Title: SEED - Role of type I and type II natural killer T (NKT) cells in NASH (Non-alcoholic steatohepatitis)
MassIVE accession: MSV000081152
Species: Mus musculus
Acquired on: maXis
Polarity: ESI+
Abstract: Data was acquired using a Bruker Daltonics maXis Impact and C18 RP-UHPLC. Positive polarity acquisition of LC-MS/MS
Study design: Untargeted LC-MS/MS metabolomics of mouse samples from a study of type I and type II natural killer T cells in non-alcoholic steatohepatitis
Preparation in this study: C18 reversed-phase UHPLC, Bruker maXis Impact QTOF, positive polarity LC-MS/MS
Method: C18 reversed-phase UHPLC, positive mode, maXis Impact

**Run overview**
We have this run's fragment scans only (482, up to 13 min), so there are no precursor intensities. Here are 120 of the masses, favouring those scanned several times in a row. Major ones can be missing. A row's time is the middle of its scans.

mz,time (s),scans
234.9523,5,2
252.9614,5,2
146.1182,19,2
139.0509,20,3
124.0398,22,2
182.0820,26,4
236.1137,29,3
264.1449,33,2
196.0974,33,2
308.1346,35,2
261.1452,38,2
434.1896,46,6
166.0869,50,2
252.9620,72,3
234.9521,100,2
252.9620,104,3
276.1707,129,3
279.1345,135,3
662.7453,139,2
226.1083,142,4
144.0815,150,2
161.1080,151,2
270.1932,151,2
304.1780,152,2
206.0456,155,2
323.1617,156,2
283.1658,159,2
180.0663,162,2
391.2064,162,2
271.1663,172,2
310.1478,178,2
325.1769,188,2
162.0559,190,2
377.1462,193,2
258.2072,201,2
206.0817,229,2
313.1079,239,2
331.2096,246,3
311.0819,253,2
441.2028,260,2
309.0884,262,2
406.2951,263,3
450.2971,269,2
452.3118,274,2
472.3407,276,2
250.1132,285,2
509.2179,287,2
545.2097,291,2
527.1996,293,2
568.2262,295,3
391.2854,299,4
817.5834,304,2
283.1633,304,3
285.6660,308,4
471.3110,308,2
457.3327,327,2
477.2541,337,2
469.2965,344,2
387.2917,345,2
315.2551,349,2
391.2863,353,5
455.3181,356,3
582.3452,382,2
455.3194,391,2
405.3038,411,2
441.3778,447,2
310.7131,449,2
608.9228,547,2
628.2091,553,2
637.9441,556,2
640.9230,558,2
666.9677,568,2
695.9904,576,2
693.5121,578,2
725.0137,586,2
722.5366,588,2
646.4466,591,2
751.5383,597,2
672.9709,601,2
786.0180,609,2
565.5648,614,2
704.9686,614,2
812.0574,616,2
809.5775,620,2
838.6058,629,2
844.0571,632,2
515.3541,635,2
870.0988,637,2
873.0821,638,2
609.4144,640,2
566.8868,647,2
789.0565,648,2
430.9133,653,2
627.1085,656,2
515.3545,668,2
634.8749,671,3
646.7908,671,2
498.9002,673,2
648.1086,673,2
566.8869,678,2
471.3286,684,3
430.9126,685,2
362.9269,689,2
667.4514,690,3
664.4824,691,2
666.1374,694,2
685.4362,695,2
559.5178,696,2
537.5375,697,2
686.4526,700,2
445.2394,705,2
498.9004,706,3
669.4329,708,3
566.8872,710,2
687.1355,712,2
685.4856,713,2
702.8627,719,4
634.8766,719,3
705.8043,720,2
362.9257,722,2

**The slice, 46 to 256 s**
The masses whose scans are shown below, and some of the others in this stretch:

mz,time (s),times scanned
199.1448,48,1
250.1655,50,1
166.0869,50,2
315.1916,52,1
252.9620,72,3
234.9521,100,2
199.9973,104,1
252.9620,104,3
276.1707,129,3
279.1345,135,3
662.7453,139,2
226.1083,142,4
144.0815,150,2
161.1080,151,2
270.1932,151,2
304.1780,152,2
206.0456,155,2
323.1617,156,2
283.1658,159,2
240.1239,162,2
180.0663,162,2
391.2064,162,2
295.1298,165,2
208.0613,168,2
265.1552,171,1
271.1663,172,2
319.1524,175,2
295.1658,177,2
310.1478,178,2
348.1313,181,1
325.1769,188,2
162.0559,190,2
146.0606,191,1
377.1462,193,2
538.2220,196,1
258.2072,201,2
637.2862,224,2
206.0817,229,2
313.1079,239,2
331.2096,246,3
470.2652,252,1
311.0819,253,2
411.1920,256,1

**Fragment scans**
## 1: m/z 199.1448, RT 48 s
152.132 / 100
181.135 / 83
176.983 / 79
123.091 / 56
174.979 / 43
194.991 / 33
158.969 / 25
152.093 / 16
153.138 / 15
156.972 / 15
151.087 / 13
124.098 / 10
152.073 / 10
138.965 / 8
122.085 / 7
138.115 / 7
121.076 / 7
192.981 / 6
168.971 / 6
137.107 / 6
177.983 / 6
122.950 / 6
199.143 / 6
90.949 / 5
Tentative composition C10H19N2O2+. (p = 0.70).
Peaks: 199.143 = C10H19N2O2+ precursor | 181.135 = C10H17N2O+ | 151.087 = C8H11N2O+ | 137.107 = C8H13N2+ | 123.091 = C7H11N2+ | 121.076 = C7H9N2+

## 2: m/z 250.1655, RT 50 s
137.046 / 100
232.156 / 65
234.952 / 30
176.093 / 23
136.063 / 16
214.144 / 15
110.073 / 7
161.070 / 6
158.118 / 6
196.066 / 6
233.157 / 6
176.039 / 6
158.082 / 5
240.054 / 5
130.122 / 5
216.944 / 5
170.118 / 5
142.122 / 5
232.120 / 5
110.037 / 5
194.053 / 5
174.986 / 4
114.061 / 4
Ion C11H24NO5+, likely [M+H]+ of C11H23NO5; structure open.

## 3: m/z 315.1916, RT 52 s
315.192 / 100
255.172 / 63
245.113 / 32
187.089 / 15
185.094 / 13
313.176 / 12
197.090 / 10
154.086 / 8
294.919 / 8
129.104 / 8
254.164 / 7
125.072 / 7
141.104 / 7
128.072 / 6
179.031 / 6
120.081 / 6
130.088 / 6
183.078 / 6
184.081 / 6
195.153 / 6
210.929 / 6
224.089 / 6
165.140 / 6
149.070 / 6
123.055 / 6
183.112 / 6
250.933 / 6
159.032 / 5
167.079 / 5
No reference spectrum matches. Tentative formulas, best first: C15H27N2O5+, score 0.10. Neutral losses: C2H4O2 to 255.172. Fragments with one fitting formula: 165.140 C10H17N2+, 141.104 C7H13N2O+, 130.088 C6H12NO2+, 125.072 C6H9N2O+, 120.081 C8H10N+.

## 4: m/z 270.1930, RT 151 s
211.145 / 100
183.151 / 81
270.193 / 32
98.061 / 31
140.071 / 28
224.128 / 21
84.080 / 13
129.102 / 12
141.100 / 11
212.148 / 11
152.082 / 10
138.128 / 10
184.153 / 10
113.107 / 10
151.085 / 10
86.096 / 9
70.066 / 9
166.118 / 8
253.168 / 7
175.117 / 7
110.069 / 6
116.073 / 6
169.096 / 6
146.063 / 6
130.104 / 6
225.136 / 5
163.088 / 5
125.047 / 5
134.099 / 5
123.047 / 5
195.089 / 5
Ion C12H24N5O2+, likely [M+H]+ of C12H23N5O2; structure open. (p = 0.72).
Structure candidates for C12H23N5O2 [M+H]+, most likely first: 40% cyclo(L-Leu-Arg), CC(C)CC1NC(=O)C(CCCNC(=N)N)NC1=O | 4% CCC(C)C1NC(=O)C(CCCNC(=N)N)NC1=O (in silico) | 56% other
Peaks: 270.193 = C12H24N5O2+ precursor | 253.168 = C12H21N4O2+ | 225.136 = C10H17N4O2+ | 224.128 = C10H16N4O2+• | 211.145 = C11H19N2O2+ | 183.151 = C10H19N2O+ | 163.088 = C9H11N2O+ | 152.082 = C7H10N3O+ | 140.071 = C7H10NO2+ | 138.128 = C9H16N+ | 129.102 = C6H13N2O+ | 125.047 = C4H5N4O+ | 113.107 = C6H13N2+ | 98.061 = C5H8NO+ | 86.096 = C5H12N+ | 70.066 = C4H8N+

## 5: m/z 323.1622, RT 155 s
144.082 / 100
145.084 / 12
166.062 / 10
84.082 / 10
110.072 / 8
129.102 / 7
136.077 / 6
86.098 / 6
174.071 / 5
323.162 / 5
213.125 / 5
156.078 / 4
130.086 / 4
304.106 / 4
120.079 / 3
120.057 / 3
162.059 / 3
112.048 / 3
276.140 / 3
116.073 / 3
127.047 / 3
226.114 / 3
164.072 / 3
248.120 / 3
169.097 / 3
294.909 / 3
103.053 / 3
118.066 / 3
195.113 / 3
Tentative composition C16H23N2O5+. (p = 0.57).
Peaks: 323.162 = C16H23N2O5+ precursor | 213.125 = C10H17N2O3+ | 144.082 = C10H10N+ | 136.077 = C8H10NO+ | 130.086 = C6H12NO2+ | 129.102 = C6H13N2O+ | 86.098 = C5H12N+ | 84.082 = C5H10N+

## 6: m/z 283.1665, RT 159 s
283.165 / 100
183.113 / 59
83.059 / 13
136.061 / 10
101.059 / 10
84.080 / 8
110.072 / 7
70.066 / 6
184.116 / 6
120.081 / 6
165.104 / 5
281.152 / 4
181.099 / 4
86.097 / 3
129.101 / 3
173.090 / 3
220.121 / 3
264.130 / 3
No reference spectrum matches. Tentative formulas, best first: C14H23N2O4+, score 0.52. If right, neutral C14H22N2O4, [M+H]+. Under C14H23N2O4+: peaks explained: 183.113 C9H15N2O2+, 181.099 C9H13N2O2+, 136.061 C4H10NO4+, 120.081 C8H10N+, 101.059 C5H9O2+, 86.097 C5H12N+, 84.080 C5H10N+, 70.066 C4H8N+.

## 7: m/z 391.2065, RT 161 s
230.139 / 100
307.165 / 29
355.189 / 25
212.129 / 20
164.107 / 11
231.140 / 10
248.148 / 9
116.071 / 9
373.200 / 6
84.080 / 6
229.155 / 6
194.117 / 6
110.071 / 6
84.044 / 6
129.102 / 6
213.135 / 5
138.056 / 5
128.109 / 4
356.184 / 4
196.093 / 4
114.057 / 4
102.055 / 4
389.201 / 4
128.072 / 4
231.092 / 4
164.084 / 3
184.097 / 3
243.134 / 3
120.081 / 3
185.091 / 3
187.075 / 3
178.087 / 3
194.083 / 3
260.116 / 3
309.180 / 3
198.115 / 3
Ion C17H31N2O8+, likely [M+H]+ of C17H30N2O8; structure open. (p = 0.90). Class: Carboxylic acids and derivatives.
Structure candidates for C17H30N2O8 [M+H]+, most likely first: 17% CC(C)CC(NCC(=O)C(O)C(O)C(O)CO)C(=O)N1CCCC1C(=O)O (in silico) | 3% CCC(C)C(NCC(=O)C(O)C(O)C(O)CO)C(=O)N1CCCC1C(=O)O (in silico) | 80% other
Peaks: 373.200 = C17H29N2O7+ | 355.189 = C17H27N2O6+ | 307.165 = C16H23N2O4+ | 230.139 = C11H20NO4+ | 229.155 = C11H21N2O3+ | 212.129 = C11H18NO3+ | 194.117 = C11H16NO2+ | 164.107 = C10H14NO+ | 138.056 = C7H8NO2+ | 129.102 = C6H13N2O+ | 128.109 = C7H14NO+ | 116.071 = C5H10NO2+ | 84.044 = C4H6NO+

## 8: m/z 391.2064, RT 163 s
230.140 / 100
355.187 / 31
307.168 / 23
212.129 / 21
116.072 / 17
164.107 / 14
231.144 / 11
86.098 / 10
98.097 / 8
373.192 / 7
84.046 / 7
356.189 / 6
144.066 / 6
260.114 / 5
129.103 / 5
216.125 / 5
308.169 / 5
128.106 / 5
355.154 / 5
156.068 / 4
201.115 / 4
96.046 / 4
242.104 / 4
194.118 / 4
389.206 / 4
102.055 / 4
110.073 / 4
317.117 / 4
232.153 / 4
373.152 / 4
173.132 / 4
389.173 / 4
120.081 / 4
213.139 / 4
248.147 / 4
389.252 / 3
Ion C17H31N2O8+, likely [M+H]+ of C17H30N2O8; structure open. (p = 0.90). Class: Carboxylic acids and derivatives.
Structure candidates for C17H30N2O8 [M+H]+, most likely first: 17% CC(C)CC(NCC(=O)C(O)C(O)C(O)CO)C(=O)N1CCCC1C(=O)O (in silico) | 3% CCC(C)C(NCC(=O)C(O)C(O)C(O)CO)C(=O)N1CCCC1C(=O)O (in silico) | 80% other
Peaks: 355.187 = C17H27N2O6+ | 307.168 = C16H23N2O4+ | 260.114 = C11H18NO6+ | 242.104 = C11H16NO5+ | 230.140 = C11H20NO4+ | 216.125 = C10H18NO4+ | 212.129 = C11H18NO3+ | 194.118 = C11H16NO2+ | 164.107 = C10H14NO+ | 144.066 = C6H10NO3+ | 129.103 = C6H13N2O+ | 128.106 = C7H14NO+ | 116.072 = C5H10NO2+ | 98.097 = C6H12N+ | 96.046 = C5H6NO+ | 86.098 = C5H12N+ | 84.046 = C4H6NO+

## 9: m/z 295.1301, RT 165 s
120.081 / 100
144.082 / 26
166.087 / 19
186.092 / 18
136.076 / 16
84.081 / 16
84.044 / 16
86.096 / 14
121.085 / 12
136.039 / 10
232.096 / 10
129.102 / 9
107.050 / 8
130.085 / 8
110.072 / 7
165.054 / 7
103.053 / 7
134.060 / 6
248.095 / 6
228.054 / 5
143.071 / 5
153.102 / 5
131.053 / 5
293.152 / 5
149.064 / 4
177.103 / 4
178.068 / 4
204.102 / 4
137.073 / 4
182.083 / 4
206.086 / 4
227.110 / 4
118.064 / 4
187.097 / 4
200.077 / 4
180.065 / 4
Likely Glutamylphenylalanine, NC(CCC(=O)NC(Cc1ccccc1)C(=O)O)C(=O)O (C14H18N2O5, [M+H]+). (p = 0.84). Class: Carboxylic acids and derivatives.
Structure candidates for C14H18N2O5 [M+H]+, most likely first: 84% Glutamylphenylalanine, NC(CCC(=O)NC(Cc1ccccc1)C(=O)O)C(=O)O | 16% other
Peaks: 232.096 = C13H14NO3+ | 204.102 = C12H14NO2+ | 186.092 = C12H12NO+ | 182.083 = C9H12NO3+ | 177.103 = C10H13N2O+ | 166.087 = C9H12NO2+ | 153.102 = C8H13N2O+ | 144.082 = C10H10N+ | 143.071 = C7H11O3+ | 137.073 = C7H9N2O+ | 136.076 = C8H10NO+ | 136.039 = C7H6NO2+ | 134.060 = C8H8NO+ | 129.102 = C6H13N2O+ | 120.081 = C8H10N+ phenylalanine immonium | 107.050 = C7H7O+ | 103.053 = C8H7+ | 86.096 = C5H12N+ | 84.081 = C5H10N+ | 84.044 = C4H6NO+

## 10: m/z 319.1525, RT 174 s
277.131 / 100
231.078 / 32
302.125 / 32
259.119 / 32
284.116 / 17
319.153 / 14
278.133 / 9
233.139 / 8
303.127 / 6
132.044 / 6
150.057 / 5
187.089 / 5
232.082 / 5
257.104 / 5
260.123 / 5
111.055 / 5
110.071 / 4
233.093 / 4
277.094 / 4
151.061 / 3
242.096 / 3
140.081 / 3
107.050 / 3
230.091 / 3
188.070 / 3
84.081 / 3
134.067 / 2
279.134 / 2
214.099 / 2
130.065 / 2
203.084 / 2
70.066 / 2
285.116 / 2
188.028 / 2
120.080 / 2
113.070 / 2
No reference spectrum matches. No confident formula. Neutral losses: NH3 to 302.125, H2O + NH3 to 284.116.

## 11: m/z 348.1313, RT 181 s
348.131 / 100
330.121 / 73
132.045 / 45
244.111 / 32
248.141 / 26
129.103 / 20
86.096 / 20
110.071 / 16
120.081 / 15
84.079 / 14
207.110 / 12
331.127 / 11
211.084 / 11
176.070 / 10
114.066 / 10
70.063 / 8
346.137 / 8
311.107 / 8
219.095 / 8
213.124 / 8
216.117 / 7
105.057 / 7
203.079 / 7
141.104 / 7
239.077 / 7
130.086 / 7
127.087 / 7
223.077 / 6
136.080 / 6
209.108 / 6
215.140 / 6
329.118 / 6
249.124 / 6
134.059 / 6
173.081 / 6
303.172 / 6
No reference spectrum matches. No confident formula. Neutral losses: H2O to 330.121. Fragments with one fitting formula: 141.104 C7H13N2O+, 114.066 C4H8N3O+, 86.096 C5H12N+. Commonly read as 86.096 (leucine or isoleucine immonium), though other structures fit.

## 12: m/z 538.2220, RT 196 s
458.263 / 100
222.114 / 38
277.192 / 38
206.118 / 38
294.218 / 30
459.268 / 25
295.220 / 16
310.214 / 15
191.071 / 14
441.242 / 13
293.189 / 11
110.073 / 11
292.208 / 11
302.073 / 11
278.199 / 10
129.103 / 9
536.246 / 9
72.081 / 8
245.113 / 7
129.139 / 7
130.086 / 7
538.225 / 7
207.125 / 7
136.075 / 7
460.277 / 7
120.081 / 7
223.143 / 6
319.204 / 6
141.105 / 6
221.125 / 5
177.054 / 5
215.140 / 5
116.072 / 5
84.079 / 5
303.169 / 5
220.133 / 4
Ion C25H36N3O8S+, likely [M+H]+ of C25H35N3O8S; structure open. (p = 0.83).
Peaks: 538.225 = C25H36N3O8S+ precursor | 458.263 = C25H36N3O5+ | 441.242 = C25H33N2O5+ | 319.204 = C18H27N2O3+ | 310.214 = C16H28N3O3+ | 302.073 = C15H14N2O3S+• | 294.218 = C16H28N3O2+ | 278.199 = C13H28NO5+ | 277.192 = C16H25N2O2+ | 222.114 = C12H16NO3+ | 220.133 = C13H18NO2+ | 215.140 = C10H19N2O3+ | 206.118 = C12H16NO2+ | 191.071 = C11H11O3+ | 177.054 = C10H9O3+ | 130.086 = C6H12NO2+ | 129.139 = C7H17N2+ | 129.103 = C6H13N2O+ | 120.081 = C8H10N+ | 116.072 = C5H10NO2+ | 72.081 = C4H10N+

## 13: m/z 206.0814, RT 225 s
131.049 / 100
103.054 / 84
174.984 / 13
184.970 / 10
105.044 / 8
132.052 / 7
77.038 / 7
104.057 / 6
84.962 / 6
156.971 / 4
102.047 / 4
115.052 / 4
Tentative composition C11H12NO3+. This scan alone may not settle the call. (p = 0.82).
Peaks: 131.049 = C9H7O+ | 103.054 = C8H7+

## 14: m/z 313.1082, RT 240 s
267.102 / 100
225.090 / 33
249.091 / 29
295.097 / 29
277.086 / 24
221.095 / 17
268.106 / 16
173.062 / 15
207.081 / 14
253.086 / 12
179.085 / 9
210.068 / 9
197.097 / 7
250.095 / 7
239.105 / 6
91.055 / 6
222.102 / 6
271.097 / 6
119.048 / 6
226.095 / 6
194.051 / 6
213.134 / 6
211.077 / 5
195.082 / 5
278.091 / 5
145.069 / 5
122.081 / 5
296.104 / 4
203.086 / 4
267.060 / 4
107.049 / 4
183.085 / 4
Ion C18H17O5+, likely [M+H]+ of C18H16O5; structure open. (p = 0.89).
Peaks: 295.097 = C18H15O4+ | 277.086 = C18H13O3+ | 271.097 = C16H15O4+ | 267.102 = C17H15O3+ | 253.086 = C16H13O3+ | 249.091 = C17H13O2+ | 225.090 = C15H13O2+ | 211.077 = C14H11O2+ | 207.081 = C15H11O+ | 203.086 = C16H11+ | 197.097 = C14H13O+ | 195.082 = C14H11O+ | 179.085 = C14H11+ | 107.049 = C7H7O+ | 91.055 = C7H7+

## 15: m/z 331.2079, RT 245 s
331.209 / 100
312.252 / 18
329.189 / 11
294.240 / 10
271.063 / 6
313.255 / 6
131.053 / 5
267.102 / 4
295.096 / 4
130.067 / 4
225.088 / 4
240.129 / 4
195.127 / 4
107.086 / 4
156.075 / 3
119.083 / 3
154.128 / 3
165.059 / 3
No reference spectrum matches. No confident formula. Fragments with one fitting formula: 130.067 C9H8N+, 107.086 C8H11+. Commonly read as 130.067 (indole methylene), though other structures fit.

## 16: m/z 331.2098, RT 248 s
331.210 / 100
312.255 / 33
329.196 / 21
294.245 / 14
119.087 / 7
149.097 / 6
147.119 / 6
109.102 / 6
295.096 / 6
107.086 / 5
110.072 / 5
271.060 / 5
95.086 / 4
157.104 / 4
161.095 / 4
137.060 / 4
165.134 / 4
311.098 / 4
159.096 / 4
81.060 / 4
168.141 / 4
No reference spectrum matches. No confident formula. Fragments with one fitting formula: 119.087 C9H11+, 109.102 C8H13+, 107.086 C8H11+, 95.086 C7H11+.

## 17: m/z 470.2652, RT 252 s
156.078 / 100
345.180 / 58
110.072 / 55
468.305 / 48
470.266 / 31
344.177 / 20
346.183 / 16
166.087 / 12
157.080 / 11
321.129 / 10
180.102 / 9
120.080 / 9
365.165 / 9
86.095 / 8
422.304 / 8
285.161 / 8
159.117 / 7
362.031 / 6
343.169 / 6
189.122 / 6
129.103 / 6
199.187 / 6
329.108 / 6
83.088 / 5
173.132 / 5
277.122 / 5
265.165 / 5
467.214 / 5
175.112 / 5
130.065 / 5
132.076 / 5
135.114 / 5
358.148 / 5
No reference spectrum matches. No confident formula. Fragments with one fitting formula: 159.117 C12H15+, 129.103 C6H13N2O+.

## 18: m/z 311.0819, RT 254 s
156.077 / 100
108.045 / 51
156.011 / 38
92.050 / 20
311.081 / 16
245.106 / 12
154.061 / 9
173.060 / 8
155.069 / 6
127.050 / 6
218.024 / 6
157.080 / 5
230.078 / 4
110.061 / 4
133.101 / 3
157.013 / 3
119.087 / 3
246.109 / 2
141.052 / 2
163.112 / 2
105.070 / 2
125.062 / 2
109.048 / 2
Likely Sulfadimethoxine, COc1cc(NS(=O)(=O)c2ccc(N)cc2)nc(OC)n1 (C12H14N4O4S, [M+H]+). (p = 0.79). Class: Benzene and substituted derivatives.
Structure candidates for C12H14N4O4S [M+H]+, most likely first: 79% Sulfadimethoxine, COc1cc(NS(=O)(=O)c2ccc(N)cc2)nc(OC)n1 | 9% sulphamoprine, COc1cc(OC)nc(NS(=O)(=O)c2ccc(N)cc2)n1 | 5% Sulfadoxine, COc1ncnc(NS(=O)(=O)c2ccc(N)cc2)c1OC | 7% other
Peaks: 311.081 = C12H15N4O4S+ precursor | 245.106 = C12H13N4O2+ | 218.024 = C6H8N3O4S+ | 156.077 = C6H10N3O2+ | 156.011 = C6H6NO2S+ | 154.061 = C6H8N3O2+ | 127.050 = C5H7N2O2+ | 108.045 = C6H6NO+ | 92.050 = C6H6N+

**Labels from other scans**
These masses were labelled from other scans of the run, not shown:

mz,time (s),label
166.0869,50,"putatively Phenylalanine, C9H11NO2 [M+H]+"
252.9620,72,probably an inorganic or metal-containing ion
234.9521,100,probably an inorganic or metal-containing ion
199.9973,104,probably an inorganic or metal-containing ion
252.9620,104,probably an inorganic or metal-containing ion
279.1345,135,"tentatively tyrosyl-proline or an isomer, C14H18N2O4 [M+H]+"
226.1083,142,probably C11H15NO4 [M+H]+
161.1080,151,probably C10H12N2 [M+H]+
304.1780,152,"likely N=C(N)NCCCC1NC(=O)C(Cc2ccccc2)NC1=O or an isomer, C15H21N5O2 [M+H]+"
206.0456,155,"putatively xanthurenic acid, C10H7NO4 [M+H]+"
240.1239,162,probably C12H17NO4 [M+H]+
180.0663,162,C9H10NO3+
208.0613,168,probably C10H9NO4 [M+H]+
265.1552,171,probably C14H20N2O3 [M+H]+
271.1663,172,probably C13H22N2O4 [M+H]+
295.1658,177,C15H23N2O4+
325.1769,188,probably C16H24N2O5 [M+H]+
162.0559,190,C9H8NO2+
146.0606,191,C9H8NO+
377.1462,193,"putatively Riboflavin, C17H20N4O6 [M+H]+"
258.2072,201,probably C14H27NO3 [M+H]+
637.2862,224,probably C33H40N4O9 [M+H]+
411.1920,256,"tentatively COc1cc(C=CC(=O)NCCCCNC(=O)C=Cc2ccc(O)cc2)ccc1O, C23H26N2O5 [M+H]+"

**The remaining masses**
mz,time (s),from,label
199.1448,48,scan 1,tentatively C10H19N2O2+
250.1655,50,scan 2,probably C11H23NO5 [M+H]+
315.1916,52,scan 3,unknown
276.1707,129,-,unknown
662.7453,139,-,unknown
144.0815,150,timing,probably [M+H-NH3]+ of the molecule that gives 161.1080 (C10H12N2)
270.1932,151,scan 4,probably C12H23N5O2 [M+H]+
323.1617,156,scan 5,tentatively C16H23N2O5+
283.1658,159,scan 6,unknown
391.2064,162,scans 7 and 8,probably C17H30N2O8 [M+H]+
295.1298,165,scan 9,"likely Glutamylphenylalanine, C14H18N2O5 [M+H]+"
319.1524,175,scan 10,unknown
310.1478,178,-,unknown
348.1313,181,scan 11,unknown
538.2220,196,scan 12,probably C25H35N3O8S [M+H]+
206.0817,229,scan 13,tentatively C11H12NO3+
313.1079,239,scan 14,probably C18H16O5 [M+H]+
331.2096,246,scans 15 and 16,unknown
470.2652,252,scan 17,unknown
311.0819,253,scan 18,"likely Sulfadimethoxine, C12H14N4O4S [M+H]+, often an added standard"

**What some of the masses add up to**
- At 151 s, 2 masses probably come from one molecule, C10H12N2: 161.1080 [M+H]+ and 144.0815 [M+H-NH3]+.